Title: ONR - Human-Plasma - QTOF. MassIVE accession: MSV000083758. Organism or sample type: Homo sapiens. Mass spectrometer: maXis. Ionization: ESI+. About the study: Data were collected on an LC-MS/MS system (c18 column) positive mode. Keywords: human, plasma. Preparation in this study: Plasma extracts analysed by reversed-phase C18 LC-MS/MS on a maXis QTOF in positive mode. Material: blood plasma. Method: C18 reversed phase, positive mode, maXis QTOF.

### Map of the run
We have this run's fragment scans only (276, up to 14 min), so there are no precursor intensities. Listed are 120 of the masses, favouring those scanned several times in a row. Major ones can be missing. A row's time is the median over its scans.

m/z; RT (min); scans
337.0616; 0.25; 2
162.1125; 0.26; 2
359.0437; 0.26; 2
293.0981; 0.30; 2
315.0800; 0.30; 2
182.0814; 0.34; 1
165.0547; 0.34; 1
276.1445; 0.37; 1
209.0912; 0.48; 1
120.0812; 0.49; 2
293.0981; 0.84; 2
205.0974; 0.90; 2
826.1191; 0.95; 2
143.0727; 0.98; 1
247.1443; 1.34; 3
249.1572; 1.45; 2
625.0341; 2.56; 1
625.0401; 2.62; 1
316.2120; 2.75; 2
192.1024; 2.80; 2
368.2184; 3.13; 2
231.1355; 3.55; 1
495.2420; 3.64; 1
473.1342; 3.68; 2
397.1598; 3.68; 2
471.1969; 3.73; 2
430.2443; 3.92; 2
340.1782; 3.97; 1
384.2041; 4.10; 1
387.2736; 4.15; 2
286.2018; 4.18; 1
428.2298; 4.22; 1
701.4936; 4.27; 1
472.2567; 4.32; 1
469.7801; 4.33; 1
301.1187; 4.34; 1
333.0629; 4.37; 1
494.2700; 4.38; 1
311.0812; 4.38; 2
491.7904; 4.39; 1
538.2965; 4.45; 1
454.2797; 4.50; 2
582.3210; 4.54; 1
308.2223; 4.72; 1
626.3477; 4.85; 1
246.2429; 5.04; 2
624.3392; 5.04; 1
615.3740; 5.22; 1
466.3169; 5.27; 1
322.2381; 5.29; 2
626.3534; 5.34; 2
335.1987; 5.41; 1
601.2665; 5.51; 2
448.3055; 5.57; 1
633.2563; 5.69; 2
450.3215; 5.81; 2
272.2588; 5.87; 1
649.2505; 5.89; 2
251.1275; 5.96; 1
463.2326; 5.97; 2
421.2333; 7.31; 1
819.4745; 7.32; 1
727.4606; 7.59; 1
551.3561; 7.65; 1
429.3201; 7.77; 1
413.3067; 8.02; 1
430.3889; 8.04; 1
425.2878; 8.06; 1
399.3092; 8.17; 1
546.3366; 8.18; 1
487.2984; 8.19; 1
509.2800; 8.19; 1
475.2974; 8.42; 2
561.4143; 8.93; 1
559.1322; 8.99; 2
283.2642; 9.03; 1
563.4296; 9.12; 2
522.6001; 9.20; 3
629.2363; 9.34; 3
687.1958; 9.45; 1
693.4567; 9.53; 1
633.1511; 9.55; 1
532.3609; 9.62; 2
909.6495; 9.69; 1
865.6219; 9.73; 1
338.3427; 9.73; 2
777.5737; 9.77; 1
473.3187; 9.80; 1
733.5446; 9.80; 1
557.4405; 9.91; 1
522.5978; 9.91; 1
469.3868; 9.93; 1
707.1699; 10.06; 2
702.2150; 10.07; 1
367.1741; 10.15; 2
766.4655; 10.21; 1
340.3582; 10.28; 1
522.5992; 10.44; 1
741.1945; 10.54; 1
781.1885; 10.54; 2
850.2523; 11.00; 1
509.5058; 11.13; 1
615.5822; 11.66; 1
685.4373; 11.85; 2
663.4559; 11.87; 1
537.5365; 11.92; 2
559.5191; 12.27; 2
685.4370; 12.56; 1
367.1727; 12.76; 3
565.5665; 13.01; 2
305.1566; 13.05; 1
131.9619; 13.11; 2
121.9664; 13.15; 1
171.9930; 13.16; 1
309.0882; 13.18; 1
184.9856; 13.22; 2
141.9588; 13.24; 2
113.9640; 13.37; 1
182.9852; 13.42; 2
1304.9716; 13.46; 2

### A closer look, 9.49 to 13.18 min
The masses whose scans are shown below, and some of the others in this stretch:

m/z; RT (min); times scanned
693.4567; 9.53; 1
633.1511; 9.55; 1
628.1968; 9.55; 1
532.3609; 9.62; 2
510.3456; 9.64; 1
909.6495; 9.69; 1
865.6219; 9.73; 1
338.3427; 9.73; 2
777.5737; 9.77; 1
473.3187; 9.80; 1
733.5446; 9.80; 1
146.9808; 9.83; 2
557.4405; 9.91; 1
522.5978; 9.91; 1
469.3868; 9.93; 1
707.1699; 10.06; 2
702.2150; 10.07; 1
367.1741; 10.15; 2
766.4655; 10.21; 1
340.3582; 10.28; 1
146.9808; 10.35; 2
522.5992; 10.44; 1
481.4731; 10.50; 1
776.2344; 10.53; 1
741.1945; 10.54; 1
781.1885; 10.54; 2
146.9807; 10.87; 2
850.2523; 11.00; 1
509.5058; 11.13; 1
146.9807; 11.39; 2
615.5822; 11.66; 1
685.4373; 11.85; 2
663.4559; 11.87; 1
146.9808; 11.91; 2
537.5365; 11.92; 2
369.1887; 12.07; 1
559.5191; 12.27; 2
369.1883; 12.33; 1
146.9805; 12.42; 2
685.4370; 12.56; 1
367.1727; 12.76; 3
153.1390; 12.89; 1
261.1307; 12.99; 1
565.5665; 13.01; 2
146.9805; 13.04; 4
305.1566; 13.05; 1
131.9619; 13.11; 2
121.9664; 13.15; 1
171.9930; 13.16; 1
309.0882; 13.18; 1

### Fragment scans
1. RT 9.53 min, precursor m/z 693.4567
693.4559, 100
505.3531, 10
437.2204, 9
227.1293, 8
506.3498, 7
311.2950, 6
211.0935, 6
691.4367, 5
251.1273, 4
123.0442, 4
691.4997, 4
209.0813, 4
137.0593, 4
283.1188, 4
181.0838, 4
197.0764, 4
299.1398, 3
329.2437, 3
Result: The ion is C37H66NaO10+. This scan alone may not settle the call.

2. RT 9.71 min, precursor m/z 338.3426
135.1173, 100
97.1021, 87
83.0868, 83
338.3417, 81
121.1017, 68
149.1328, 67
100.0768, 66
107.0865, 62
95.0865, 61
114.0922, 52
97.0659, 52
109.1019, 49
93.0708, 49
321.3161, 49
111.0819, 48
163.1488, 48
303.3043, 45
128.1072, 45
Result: Precursor loses NH3 to 321.3161. Ion C22H44NO+, likely [M+H]+ of C22H43NO; structure open.

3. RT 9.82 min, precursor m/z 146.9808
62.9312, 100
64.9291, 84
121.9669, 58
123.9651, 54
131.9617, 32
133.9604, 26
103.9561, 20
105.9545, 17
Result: Reads as inorganic or metal-containing ion.

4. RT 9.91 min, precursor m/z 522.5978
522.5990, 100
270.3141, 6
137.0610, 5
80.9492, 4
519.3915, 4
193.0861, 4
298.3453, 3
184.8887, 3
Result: Best ion formula, uncertain: C36H76N+.

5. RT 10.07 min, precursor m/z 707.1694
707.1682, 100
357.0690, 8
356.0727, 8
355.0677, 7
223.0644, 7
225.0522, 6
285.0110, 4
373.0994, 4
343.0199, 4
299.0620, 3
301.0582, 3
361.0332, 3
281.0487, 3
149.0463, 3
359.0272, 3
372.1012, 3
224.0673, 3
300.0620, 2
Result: By mass alone: 149.0463 C6H5N4O+. No confident formula. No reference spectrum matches.

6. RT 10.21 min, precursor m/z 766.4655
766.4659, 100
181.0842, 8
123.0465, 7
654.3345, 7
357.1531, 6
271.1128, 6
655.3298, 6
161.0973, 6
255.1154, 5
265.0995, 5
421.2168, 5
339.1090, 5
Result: [M+H]+ of C44H59N7O5; best candidate, uncertain: Iscotrizinol, CCCCC(CC)COC(=O)c1ccc(Nc2nc(Nc3ccc(C(=O)NC(C)(C)C)cc3)nc(Nc3ccc(C(=O)OCC(CC)CCCC)cc3)n2)cc1.
Candidates for C44H59N7O5 [M+H]+, with the chance of each:
- Iscotrizinol, CCCCC(CC)COC(=O)c1ccc(Nc2nc(Nc3ccc(C(=O)NC(C)(C)C)cc3)nc(Nc3ccc(C(=O)OCC(CC)CCCC)cc3)n2)cc1, p=0.62
- something else, p=0.38

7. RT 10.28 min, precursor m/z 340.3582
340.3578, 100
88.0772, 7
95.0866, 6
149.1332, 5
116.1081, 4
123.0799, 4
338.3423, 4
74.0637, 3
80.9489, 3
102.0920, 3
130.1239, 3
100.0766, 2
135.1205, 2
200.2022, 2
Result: Assigned product ions: 149.1332 C11H17+, 116.1081 C6H14NO+, 95.0866 C7H11+. Best ion formula, uncertain: C22H46NO+.
Candidates for C22H45NO [M+H]+, with the chance of each:
- Docosanamide, CCCCCCCCCCCCCCCCCCCCCC(N)=O, p=0.29
- something else, p=0.71

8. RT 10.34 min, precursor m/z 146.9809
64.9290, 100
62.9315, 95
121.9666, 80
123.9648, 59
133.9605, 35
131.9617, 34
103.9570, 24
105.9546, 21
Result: Reads as inorganic or metal-containing ion.

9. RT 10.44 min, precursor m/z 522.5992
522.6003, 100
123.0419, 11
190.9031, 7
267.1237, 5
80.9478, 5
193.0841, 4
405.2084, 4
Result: Best ion formula, uncertain: C36H76N+. This scan alone may not settle the call.

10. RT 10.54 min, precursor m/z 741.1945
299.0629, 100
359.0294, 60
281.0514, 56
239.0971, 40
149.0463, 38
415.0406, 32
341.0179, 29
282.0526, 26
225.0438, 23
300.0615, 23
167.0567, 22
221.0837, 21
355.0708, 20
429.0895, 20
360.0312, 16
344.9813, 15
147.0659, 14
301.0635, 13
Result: By mass alone: 167.0567 C6H7N4O2+, 149.0463 C6H5N4O+, 147.0659 C6H11O4+. No confident formula. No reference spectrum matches.

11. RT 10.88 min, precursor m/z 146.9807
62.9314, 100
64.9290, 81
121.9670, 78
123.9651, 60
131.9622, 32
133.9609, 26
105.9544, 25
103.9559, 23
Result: Reads as inorganic or metal-containing ion.

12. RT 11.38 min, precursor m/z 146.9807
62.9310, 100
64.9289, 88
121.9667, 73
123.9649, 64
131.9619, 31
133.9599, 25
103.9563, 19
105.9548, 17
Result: Reads as inorganic or metal-containing ion.

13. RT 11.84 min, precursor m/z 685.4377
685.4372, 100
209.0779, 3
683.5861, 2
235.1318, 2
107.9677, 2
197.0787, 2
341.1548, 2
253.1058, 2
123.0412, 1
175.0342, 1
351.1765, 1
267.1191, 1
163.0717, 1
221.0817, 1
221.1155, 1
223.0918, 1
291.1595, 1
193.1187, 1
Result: Best ion formula, uncertain: C42H63NaO4P+. This ion alone may not settle the call.

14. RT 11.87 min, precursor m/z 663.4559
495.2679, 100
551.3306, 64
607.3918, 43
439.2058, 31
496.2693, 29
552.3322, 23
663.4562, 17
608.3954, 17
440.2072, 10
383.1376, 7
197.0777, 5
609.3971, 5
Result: [M+H]+, C42H63O4P, CC(C)(C)c1ccc(OP(=O)(Oc2ccc(C(C)(C)C)cc2C(C)(C)C)Oc2ccc(C(C)(C)C)cc2C(C)(C)C)c(C(C)(C)C)c1, Tris(2,4-di-tert-butylphenyl)phosphate [level 2]

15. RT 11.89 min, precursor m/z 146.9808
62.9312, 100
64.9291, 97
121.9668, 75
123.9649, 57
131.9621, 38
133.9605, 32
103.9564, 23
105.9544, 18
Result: Reads as inorganic or metal-containing ion.

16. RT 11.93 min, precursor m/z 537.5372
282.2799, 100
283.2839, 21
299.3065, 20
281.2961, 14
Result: Assigned product ions: 299.3065 C18H39N2O+, 282.2799 C18H36NO+, 281.2961 C18H37N2+. Tentatively N-[2-(hexadecanoylamino)ethyl]hexadecanamide, CCCCCCCCCCCCCCCC(=O)NCCNC(=O)CCCCCCCCCCCCCCC or a related isomer (C34H68N2O2, [M+H]+). Class: Fatty Acyls.

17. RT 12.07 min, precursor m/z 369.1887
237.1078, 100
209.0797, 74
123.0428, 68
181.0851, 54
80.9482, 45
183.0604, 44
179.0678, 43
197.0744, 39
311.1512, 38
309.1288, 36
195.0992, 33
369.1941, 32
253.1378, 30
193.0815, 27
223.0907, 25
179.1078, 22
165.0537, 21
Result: The ion is C17H30NaO7+. This scan alone may not settle the call.

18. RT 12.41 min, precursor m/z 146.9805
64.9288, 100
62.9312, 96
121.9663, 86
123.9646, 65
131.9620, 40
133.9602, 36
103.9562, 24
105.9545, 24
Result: Reads as inorganic or metal-containing ion.

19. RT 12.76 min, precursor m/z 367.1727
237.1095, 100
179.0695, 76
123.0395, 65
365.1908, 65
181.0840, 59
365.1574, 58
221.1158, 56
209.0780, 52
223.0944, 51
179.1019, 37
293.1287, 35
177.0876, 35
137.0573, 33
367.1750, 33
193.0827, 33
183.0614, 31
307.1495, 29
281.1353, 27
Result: Precursor loses C6H10O4 to 221.1158. Best ion formula, uncertain: C17H28NaO7+. This scan alone may not settle the call.

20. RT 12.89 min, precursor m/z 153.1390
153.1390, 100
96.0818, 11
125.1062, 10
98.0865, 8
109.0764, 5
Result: The ion is C9H17N2+. This scan alone may not settle the call.

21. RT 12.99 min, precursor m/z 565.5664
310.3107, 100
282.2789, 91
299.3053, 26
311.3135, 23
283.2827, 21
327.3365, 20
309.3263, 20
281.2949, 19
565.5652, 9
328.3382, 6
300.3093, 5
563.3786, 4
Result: Assigned ions: 310.3107 C20H40NO+, 309.3263 C20H41N2+, 299.3053 C18H39N2O+, 282.2789 C18H36NO+, 281.2949 C18H37N2+. Tentatively N-[2-(hexadecanoylamino)ethyl]octadecanamide, CCCCCCCCCCCCCCCCCC(=O)NCCNC(=O)CCCCCCCCCCCCCCC or a related isomer (C36H72N2O2, [M+H]+).

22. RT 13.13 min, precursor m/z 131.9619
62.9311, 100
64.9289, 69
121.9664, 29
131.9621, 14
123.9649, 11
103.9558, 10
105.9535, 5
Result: Reads as inorganic or metal-containing ion.

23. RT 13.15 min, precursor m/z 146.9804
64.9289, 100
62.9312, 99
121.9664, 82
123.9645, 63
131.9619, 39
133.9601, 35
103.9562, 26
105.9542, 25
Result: Reads as inorganic or metal-containing ion.

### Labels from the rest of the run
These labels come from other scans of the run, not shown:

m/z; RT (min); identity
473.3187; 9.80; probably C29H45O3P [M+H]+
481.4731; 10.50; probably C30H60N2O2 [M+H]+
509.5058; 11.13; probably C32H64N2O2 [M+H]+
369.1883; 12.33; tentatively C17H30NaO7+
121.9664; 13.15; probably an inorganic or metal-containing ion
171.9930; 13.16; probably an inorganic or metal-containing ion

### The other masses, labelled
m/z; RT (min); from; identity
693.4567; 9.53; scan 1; probably C37H66NaO10+
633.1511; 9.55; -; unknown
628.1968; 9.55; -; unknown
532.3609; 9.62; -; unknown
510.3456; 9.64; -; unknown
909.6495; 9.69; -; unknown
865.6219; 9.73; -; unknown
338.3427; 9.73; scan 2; probably C22H43NO [M+H]+
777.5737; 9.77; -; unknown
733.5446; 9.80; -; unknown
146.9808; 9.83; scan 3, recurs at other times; probably an inorganic or metal-containing ion (perhaps background, or a peak's tail)
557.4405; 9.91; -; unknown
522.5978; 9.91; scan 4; tentatively C36H76N+
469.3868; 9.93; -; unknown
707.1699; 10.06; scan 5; unknown
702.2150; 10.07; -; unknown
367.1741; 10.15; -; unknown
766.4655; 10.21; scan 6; tentatively Iscotrizinol, C44H59N7O5 [M+H]+, usually a lab contaminant
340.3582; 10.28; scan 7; tentatively C22H46NO+
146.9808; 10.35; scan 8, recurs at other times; probably an inorganic or metal-containing ion (perhaps background, or a peak's tail)
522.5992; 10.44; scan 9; tentatively C36H76N+
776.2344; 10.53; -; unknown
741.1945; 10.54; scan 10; unknown
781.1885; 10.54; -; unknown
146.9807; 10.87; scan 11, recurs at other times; probably an inorganic or metal-containing ion (perhaps background, or a peak's tail)
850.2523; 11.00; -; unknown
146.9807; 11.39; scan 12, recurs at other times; probably an inorganic or metal-containing ion (perhaps background, or a peak's tail)
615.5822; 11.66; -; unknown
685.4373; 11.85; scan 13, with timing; probably [M+Na]+ of the molecule that gives 663.4559 (putatively Tris(2,4-di-tert-butylphenyl)phosphate), usually a lab contaminant
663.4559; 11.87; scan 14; putatively Tris(2,4-di-tert-butylphenyl)phosphate, C42H63O4P [M+H]+, usually a lab contaminant
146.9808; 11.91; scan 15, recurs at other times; probably an inorganic or metal-containing ion (perhaps background, or a peak's tail)
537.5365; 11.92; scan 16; tentatively N-[2-(hexadecanoylamino)ethyl]hexadecanamide or an isomer, C34H68N2O2 [M+H]+, usually a lab contaminant
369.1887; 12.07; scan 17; probably C17H30NaO7+
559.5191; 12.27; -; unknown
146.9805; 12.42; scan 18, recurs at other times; probably an inorganic or metal-containing ion (perhaps background, or a peak's tail)
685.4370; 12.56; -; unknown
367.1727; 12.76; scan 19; tentatively C17H28NaO7+
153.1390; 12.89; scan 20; probably C9H17N2+
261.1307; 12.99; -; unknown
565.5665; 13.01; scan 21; tentatively N-[2-(hexadecanoylamino)ethyl]octadecanamide or an isomer, C36H72N2O2 [M+H]+, usually a lab contaminant
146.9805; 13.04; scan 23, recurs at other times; probably an inorganic or metal-containing ion (perhaps background, or a peak's tail)
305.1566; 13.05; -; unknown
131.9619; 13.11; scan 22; probably an inorganic or metal-containing ion
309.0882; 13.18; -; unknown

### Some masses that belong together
- At 11.87 min, 2 masses probably come from one molecule, putatively Tris(2,4-di-tert-butylphenyl)phosphate (C42H63O4P), usually a lab contaminant: 663.4559 [M+H]+ and 685.4373 [M+Na]+.